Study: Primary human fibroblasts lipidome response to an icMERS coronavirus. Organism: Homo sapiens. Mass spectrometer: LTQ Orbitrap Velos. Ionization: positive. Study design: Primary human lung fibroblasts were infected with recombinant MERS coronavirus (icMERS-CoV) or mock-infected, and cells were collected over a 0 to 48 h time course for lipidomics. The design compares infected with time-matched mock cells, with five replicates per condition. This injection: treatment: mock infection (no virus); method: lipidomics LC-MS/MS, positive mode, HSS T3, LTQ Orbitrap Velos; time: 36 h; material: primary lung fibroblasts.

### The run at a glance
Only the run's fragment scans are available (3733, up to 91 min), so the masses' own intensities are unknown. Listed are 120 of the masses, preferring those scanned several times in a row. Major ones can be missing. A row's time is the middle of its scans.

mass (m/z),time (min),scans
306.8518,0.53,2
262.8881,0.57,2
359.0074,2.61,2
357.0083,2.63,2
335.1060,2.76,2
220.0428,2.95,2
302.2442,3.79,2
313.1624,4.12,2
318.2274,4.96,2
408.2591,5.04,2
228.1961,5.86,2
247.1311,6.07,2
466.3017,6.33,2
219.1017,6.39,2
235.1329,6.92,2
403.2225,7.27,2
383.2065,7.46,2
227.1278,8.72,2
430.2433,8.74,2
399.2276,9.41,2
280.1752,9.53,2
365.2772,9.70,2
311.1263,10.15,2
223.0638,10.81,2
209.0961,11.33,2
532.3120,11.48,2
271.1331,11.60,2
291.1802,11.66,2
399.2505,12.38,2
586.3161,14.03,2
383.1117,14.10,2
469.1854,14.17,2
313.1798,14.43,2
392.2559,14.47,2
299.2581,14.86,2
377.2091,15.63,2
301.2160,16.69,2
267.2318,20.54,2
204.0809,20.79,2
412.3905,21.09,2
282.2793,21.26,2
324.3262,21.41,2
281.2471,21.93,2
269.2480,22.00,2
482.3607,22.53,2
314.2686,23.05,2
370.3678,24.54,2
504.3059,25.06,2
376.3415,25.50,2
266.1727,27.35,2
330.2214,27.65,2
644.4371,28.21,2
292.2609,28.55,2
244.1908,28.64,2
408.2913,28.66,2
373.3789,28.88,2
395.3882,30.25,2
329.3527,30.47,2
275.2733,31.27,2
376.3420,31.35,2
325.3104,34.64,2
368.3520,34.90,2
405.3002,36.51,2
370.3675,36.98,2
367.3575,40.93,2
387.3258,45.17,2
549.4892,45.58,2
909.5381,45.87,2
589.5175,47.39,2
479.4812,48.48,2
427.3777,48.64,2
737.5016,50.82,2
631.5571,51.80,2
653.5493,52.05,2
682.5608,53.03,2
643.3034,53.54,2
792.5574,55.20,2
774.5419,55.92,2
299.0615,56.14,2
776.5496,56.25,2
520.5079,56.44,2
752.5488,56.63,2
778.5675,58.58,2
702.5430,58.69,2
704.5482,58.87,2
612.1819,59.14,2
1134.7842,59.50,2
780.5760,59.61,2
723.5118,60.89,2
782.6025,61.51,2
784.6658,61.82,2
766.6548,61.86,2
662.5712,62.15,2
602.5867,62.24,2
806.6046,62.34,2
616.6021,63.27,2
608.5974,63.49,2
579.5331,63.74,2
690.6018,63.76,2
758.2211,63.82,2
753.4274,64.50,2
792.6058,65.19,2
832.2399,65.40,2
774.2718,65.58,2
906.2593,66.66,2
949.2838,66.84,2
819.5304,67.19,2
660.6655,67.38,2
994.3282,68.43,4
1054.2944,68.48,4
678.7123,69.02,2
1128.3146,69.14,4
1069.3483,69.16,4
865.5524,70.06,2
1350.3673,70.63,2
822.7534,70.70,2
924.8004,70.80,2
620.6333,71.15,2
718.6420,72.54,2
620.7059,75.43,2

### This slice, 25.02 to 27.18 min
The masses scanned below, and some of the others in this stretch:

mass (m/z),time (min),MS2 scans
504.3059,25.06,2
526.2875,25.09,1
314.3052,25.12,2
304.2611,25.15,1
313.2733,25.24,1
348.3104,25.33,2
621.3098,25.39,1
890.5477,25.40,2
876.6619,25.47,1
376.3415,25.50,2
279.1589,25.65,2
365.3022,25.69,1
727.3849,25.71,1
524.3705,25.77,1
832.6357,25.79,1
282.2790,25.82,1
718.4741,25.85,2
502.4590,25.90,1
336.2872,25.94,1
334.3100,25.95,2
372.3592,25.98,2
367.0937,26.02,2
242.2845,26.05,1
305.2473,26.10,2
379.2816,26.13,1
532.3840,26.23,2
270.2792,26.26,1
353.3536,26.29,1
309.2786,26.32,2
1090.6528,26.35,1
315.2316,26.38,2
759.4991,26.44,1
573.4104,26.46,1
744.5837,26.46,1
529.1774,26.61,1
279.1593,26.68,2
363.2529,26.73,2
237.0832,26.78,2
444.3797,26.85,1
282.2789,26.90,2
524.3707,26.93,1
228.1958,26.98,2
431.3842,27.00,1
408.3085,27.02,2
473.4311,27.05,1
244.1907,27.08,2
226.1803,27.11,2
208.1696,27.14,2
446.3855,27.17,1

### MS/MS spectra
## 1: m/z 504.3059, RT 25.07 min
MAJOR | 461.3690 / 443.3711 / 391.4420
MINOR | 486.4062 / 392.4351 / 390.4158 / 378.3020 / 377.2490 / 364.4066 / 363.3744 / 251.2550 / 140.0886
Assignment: Composition C23H48NNaO7P+; not identified further. This scan alone may not settle the call. Much of the strong signal is not assigned to this ion.

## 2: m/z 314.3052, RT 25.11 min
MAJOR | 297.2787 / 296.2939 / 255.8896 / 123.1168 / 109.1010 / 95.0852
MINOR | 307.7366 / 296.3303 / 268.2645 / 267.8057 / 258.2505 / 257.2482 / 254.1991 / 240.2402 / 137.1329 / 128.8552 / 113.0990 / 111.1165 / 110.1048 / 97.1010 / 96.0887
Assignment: Formula C19H39NO2, ion [M+H]+. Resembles Heptadecanoyl Ethanolamide (C(CCCC)CCCCCCCCCCCC(=O)NCCO) but not peak for peak; possibly an isomer. Chain isomers are possible. (Organonitrogen compounds).
Peaks:
297.2787: C19H37O2+ (NH3 lost)
296.2939: C19H38NO+ (H2O lost)
123.1168: C9H15+
111.1165: C8H15+
109.1010: C8H13+
97.1010: C7H13+
95.0852: C7H11+

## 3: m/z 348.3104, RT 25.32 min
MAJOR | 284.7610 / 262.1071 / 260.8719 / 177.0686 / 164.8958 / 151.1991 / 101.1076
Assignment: Ion formula probably C19H42NO4+. This scan alone may not settle the call.

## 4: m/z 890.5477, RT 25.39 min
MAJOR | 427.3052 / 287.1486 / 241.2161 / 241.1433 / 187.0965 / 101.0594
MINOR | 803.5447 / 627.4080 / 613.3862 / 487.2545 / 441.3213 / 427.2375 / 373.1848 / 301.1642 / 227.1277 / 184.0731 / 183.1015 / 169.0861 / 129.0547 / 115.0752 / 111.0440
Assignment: Small ions: 129.0547 C6H9O3+, 115.0752 C6H11O2+, 111.0440 C6H7O2+, 101.0594 C5H9O2+.

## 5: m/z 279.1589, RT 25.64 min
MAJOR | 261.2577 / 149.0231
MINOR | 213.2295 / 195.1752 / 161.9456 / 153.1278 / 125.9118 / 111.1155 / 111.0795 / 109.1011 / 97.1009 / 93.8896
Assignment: C16H23O4+; most likely C16H22O4 as [M+H]+. No structure assigned.
Candidates for C16H22O4 [M+H]+, with the chance of each:
Dibutyl phthalate, CCCCOC(=O)c1ccccc1C(=O)OCCCC: 17%
Diisobutyl phthalate, CC(C)COC(=O)c1ccccc1C(=O)OCC(C)C: 3%
Octyl hydrogen phthalate, CCCCCCCCOC(=O)c1ccccc1C(=O)O: 3%
other: 77%
Peaks:
195.1752: C13H23O+ (C3O3 lost)
153.1278: C10H17O+
149.0231: C8H5O3+
111.0795: C7H11O+
109.1011: C8H13+
97.1009: C7H13+

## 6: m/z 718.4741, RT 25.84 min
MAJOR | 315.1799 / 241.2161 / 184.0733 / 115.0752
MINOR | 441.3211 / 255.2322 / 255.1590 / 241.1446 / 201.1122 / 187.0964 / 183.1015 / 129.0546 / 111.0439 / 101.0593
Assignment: Ion formula probably C37H68NO12+. This scan alone may not settle the call.
Peaks:
441.3211: C25H45O6+
315.1799: C16H27O6+
255.1590: C14H23O4+
241.2161: C15H29O2+
201.1122: C10H17O4+
187.0964: C9H15O4+
183.1015: C10H15O3+
129.0546: C6H9O3+
115.0752: C6H11O2+
111.0439: C6H7O2+

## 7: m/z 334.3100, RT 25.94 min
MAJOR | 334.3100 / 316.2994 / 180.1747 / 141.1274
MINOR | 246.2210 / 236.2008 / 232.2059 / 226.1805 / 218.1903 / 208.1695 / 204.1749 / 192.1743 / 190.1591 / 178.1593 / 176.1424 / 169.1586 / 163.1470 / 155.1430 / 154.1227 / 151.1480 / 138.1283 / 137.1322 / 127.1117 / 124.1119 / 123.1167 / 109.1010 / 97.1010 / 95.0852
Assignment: Composition C22H40NO+; not identified further.
Peaks:
334.3100: precursor
316.2994: C22H38N+ (H2O lost)
246.2210: C17H28N+ (C5H12O lost)
236.2008: C15H26NO+ (C7H14 lost)
232.2059: C16H26N+
218.1903: C15H24N+
208.1695: C13H22NO+
204.1749: C14H22N+
192.1743: C13H22N+
190.1591: C13H20N+
180.1747: C12H22N+
178.1593: C12H20N+
176.1424: C12H18N+
169.1586: C11H21O+
155.1430: C10H19O+
154.1227: C9H16NO+
151.1480: C11H19+
141.1274: C9H17O+
138.1283: C9H16N+
137.1322: C10H17+
127.1117: C8H15O+
124.1119: C8H14N+
123.1167: C9H15+
109.1010: C8H13+
97.1010: C7H13+
95.0852: C7H11+

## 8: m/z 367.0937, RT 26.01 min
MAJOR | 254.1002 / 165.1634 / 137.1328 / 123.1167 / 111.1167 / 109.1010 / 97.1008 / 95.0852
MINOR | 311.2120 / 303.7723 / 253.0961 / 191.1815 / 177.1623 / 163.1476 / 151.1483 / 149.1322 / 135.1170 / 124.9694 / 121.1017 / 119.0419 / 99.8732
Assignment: Small ions: 165.1634 C12H21+, 163.1476 C12H19+, 151.1483 C11H19+, 149.1322 C11H17+, 137.1328 C10H17+, 135.1170 C10H15+, 123.1167 C9H15+, 121.1017 C9H13+, 111.1167 C8H15+, 109.1010 C8H13+, 97.1008 C7H13+, 95.0852 C7H11+.

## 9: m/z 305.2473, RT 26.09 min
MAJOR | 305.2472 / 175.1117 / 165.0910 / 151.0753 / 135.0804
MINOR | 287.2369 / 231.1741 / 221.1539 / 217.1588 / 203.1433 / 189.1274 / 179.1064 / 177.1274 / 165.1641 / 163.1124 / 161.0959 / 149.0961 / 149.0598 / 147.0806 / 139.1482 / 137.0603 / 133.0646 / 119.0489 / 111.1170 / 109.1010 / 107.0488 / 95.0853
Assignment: Composition C20H33O2+; not identified further.
Peaks:
305.2472: precursor
287.2369: C20H31O+ (H2O lost)
231.1741: C16H23O+ (C4H10O lost)
221.1539: C14H21O2+ (C6H12 lost)
217.1588: C15H21O+ (C5H12O lost)
203.1433: C14H19O+
189.1274: C13H17O+
179.1064: C11H15O2+
177.1274: C12H17O+
175.1117: C12H15O+
165.1641: C12H21+
165.0910: C10H13O2+
163.1124: C11H15O+
161.0959: C11H13O+
151.0753: C9H11O2+
149.0961: C10H13O+
147.0806: C10H11O+
135.0804: C9H11O+
109.1010: C8H13+
107.0488: C7H7O+

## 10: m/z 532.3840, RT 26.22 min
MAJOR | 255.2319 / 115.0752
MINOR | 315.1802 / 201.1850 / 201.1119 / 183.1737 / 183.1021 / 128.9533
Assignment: C28H54NO8+; most likely C28H50O8 as [M+NH4]+. No structure assigned.
Peaks:
315.1802: C16H27O6+
255.2319: C16H31O2+
201.1850: C12H25O2+
115.0752: C6H11O2+

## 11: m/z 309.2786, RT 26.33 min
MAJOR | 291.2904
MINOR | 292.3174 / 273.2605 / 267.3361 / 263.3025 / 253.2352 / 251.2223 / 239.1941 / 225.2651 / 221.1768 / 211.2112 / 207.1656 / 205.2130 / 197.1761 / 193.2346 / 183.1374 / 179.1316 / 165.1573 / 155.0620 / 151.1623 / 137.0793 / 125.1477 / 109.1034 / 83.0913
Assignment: Ion formula probably C20H37O2+. Much of the strong signal is not assigned to this ion.

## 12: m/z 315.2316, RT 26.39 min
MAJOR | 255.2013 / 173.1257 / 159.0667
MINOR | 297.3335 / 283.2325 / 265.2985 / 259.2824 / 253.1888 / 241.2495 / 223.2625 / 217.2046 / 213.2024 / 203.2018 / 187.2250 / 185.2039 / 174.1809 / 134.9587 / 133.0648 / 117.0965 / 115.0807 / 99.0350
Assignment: Composition C21H31O2+; not identified further. This scan alone may not settle the call. Much of the strong signal is not assigned to this ion.

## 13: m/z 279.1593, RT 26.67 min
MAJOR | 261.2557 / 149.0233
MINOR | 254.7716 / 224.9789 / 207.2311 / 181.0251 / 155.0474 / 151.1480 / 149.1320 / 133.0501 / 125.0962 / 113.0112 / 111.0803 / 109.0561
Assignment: C16H23O4+; most likely C16H22O4 as [M+H]+. No structure assigned.
Candidates for C16H22O4 [M+H]+, with the chance of each:
Dibutyl phthalate, CCCCOC(=O)c1ccccc1C(=O)OCCCC: 29%
Diisobutyl phthalate, CC(C)COC(=O)c1ccccc1C(=O)OCC(C)C: 4%
other: 67%
Peaks:
151.1480: C11H19+
149.1320: C11H17+
149.0233: C8H5O3+
133.0501: C5H9O4+
125.0962: C8H13O+
111.0803: C7H11O+

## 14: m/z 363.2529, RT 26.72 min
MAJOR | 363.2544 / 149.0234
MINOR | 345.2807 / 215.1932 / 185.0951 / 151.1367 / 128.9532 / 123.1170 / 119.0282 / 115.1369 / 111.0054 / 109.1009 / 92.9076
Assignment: C22H35O4+; most likely C22H34O4 as [M+H]+. No structure assigned. This scan alone may not settle the call.
Peaks:
363.2544: precursor
185.0951: C13H13O+
149.0234: C8H5O3+
123.1170: C9H15+
109.1009: C8H13+

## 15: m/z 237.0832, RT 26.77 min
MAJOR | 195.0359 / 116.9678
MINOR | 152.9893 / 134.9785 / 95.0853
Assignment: Reads as inorganic or metal-containing ion.

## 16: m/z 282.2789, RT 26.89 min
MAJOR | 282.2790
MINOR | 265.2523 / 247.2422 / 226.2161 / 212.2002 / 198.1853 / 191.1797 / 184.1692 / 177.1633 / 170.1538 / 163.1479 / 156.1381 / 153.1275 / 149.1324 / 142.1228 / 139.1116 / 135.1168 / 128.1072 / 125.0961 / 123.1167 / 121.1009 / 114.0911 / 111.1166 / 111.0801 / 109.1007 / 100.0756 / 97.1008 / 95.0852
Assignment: Tentatively the lipid FA 18:1 amide (C18H35NO, [M+H]+).
Peaks:
282.2790: precursor
265.2523: C18H33O+ (NH3 lost)
247.2422: C18H31+ (H2O + NH3 lost)
226.2161: C14H28NO+ (C4H8 lost)
212.2002: C13H26NO+ (C5H10 lost)
198.1853: C12H24NO+ (C6H12 lost)
184.1692: C11H22NO+ (C7H14 lost)
170.1538: C10H20NO+
156.1381: C9H18NO+
153.1275: C10H17O+
149.1324: C11H17+
142.1228: C8H16NO+
139.1116: C9H15O+
135.1168: C10H15+
128.1072: C7H14NO+
125.0961: C8H13O+
123.1167: C9H15+
121.1009: C9H13+
114.0911: C6H12NO+
111.1166: C8H15+
111.0801: C7H11O+
109.1007: C8H13+
100.0756: C5H10NO+
97.1008: C7H13+
95.0852: C7H11+

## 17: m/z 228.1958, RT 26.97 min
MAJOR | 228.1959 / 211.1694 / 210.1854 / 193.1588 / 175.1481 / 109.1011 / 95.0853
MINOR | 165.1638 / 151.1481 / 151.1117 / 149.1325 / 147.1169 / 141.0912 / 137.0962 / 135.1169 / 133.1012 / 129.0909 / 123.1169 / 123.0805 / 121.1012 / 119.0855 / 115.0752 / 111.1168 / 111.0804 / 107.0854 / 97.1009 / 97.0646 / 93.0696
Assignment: Composition C13H26NO2+; not identified further. Class: Fatty Acyls.
Peaks:
228.1959: precursor
211.1694: C13H23O2+ (NH3 lost)
210.1854: C13H24NO+ (H2O lost)
193.1588: C13H21O+ (H2O + NH3 lost)
175.1481: C13H19+ (2 H2O + NH3 lost)
165.1638: C12H21+ (CH5NO2 lost)
151.1481: C11H19+ (C2H7NO2 lost)
151.1117: C10H15O+
149.1325: C11H17+
147.1169: C11H15+
135.1169: C10H15+
133.1012: C10H13+
129.0909: C7H13O2+ (C6H13N lost)
123.1169: C9H15+
123.0805: C8H11O+
121.1012: C9H13+
119.0855: C9H11+
111.1168: C8H15+
111.0804: C7H11O+
109.1011: C8H13+
107.0854: C8H11+
97.1009: C7H13+
97.0646: C6H9O+
95.0853: C7H11+
93.0696: C7H9+

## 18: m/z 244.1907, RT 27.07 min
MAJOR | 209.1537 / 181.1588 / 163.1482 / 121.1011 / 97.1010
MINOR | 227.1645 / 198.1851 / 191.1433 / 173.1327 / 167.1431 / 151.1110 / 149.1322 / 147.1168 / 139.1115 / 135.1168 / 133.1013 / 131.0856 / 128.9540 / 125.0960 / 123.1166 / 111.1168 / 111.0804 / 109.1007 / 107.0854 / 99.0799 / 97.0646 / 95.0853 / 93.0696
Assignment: Composition C13H26NO3+; not identified further.
Peaks:
227.1645: C13H23O3+ (NH3 lost)
209.1537: C13H21O2+ (H2O + NH3 lost)
198.1851: C12H24NO+ (CH2O2 lost)
191.1433: C13H19O+ (2 H2O + NH3 lost)
181.1588: C12H21O+ (CH5NO2 lost)
173.1327: C13H17+
167.1431: C11H19O+ (C2H7NO2 lost)
163.1482: C12H19+
149.1322: C11H17+
135.1168: C10H15+
133.1013: C10H13+
125.0960: C8H13O+
123.1166: C9H15+
121.1011: C9H13+
111.1168: C8H15+
111.0804: C7H11O+
109.1007: C8H13+
107.0854: C8H11+
97.1010: C7H13+
97.0646: C6H9O+
95.0853: C7H11+
93.0696: C7H9+

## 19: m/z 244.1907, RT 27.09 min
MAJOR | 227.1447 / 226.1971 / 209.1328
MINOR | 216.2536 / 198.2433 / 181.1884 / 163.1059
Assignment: Ion formula probably C13H26NO3+. Much of the strong signal is not assigned to this ion.

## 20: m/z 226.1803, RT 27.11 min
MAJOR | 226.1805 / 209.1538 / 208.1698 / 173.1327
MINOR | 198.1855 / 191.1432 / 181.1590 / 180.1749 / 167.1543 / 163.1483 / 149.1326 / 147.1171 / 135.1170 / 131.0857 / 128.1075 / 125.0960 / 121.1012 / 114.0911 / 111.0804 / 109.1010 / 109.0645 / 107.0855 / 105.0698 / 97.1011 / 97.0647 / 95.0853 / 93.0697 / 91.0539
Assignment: Composition C13H24NO2+; not identified further.
Peaks:
226.1805: precursor
209.1538: C13H21O2+ (NH3 lost)
208.1698: C13H22NO+ (H2O lost)
198.1855: C12H24NO+ (CO lost)
191.1432: C13H19O+ (H2O + NH3 lost)
181.1590: C12H21O+ (CH3NO lost)
180.1749: C12H22N+ (CH2O2 lost)
173.1327: C13H17+ (2 H2O + NH3 lost)
163.1483: C12H19+ (CH5NO2 lost)
149.1326: C11H17+ (C2H7NO2 lost)
147.1171: C11H15+
135.1170: C10H15+ (C3H9NO2 lost)
131.0857: C10H11+
121.1012: C9H13+
111.0804: C7H11O+
109.1010: C8H13+
107.0855: C8H11+
97.0647: C6H9O+
95.0853: C7H11+
93.0697: C7H9+

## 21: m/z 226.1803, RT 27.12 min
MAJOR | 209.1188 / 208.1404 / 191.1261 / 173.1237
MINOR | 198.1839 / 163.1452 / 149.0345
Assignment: Composition C13H24NO2+; not identified further. This scan alone may not settle the call. Much of the strong signal is not assigned to this ion.

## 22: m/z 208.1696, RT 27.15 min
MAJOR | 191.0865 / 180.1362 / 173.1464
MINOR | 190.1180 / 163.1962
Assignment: Composition C13H22NO+; not identified further. This scan alone may not settle the call. Much of the strong signal is not assigned to this ion.

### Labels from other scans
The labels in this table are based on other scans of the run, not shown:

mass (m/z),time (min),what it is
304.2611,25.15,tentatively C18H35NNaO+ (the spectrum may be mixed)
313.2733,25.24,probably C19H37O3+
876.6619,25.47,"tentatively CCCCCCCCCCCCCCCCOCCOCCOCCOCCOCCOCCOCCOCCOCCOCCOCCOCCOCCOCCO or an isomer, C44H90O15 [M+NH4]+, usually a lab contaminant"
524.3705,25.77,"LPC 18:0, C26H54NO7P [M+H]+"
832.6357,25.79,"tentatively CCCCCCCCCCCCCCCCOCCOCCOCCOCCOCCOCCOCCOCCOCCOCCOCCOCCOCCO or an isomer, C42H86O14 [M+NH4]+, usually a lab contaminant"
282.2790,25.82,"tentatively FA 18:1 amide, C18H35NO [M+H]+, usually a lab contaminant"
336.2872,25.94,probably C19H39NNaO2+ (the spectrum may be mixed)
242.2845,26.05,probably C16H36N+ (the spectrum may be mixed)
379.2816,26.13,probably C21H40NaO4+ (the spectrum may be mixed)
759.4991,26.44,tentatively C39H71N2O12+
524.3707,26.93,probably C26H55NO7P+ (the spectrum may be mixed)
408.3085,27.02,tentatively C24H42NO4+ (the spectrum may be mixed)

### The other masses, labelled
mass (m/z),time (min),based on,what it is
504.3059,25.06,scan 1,probably C23H48NNaO7P+ (the spectrum may be mixed)
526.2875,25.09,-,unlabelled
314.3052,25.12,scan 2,"tentatively Heptadecanoyl Ethanolamide or an isomer, C19H39NO2 [M+H]+"
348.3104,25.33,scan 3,tentatively C19H42NO4+
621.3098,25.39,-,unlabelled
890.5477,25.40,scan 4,unlabelled
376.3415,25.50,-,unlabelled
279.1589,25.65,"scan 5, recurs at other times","probably C16H22O4 [M+H]+ (perhaps background, or a peak's tail)"
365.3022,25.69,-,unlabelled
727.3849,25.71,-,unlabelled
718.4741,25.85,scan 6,tentatively C37H68NO12+
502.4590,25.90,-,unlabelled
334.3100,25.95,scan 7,C22H40NO+
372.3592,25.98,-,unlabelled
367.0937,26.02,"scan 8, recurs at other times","unlabelled (perhaps background, or a peak's tail)"
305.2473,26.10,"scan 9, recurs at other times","C20H33O2+ (perhaps background, or a peak's tail)"
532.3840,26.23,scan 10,probably C28H50O8 [M+NH4]+
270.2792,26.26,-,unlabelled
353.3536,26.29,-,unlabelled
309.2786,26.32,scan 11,tentatively C20H37O2+ (the spectrum may be mixed)
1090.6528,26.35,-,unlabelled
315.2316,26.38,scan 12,probably C21H31O2+ (the spectrum may be mixed)
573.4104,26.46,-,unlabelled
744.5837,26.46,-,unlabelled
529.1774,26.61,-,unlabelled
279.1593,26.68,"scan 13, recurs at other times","probably C16H22O4 [M+H]+ (perhaps background, or a peak's tail)"
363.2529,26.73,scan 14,probably C22H34O4 [M+H]+
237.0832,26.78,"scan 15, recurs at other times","probably an inorganic or metal-containing ion (perhaps background, or a peak's tail)"
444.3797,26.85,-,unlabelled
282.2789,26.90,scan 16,"tentatively FA 18:1 amide, C18H35NO [M+H]+, usually a lab contaminant"
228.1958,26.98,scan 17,C13H26NO2+
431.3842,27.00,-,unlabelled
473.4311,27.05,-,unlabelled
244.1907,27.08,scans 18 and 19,C13H26NO3+
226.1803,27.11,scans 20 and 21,C13H24NO2+
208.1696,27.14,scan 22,probably C13H22NO+ (the spectrum may be mixed)
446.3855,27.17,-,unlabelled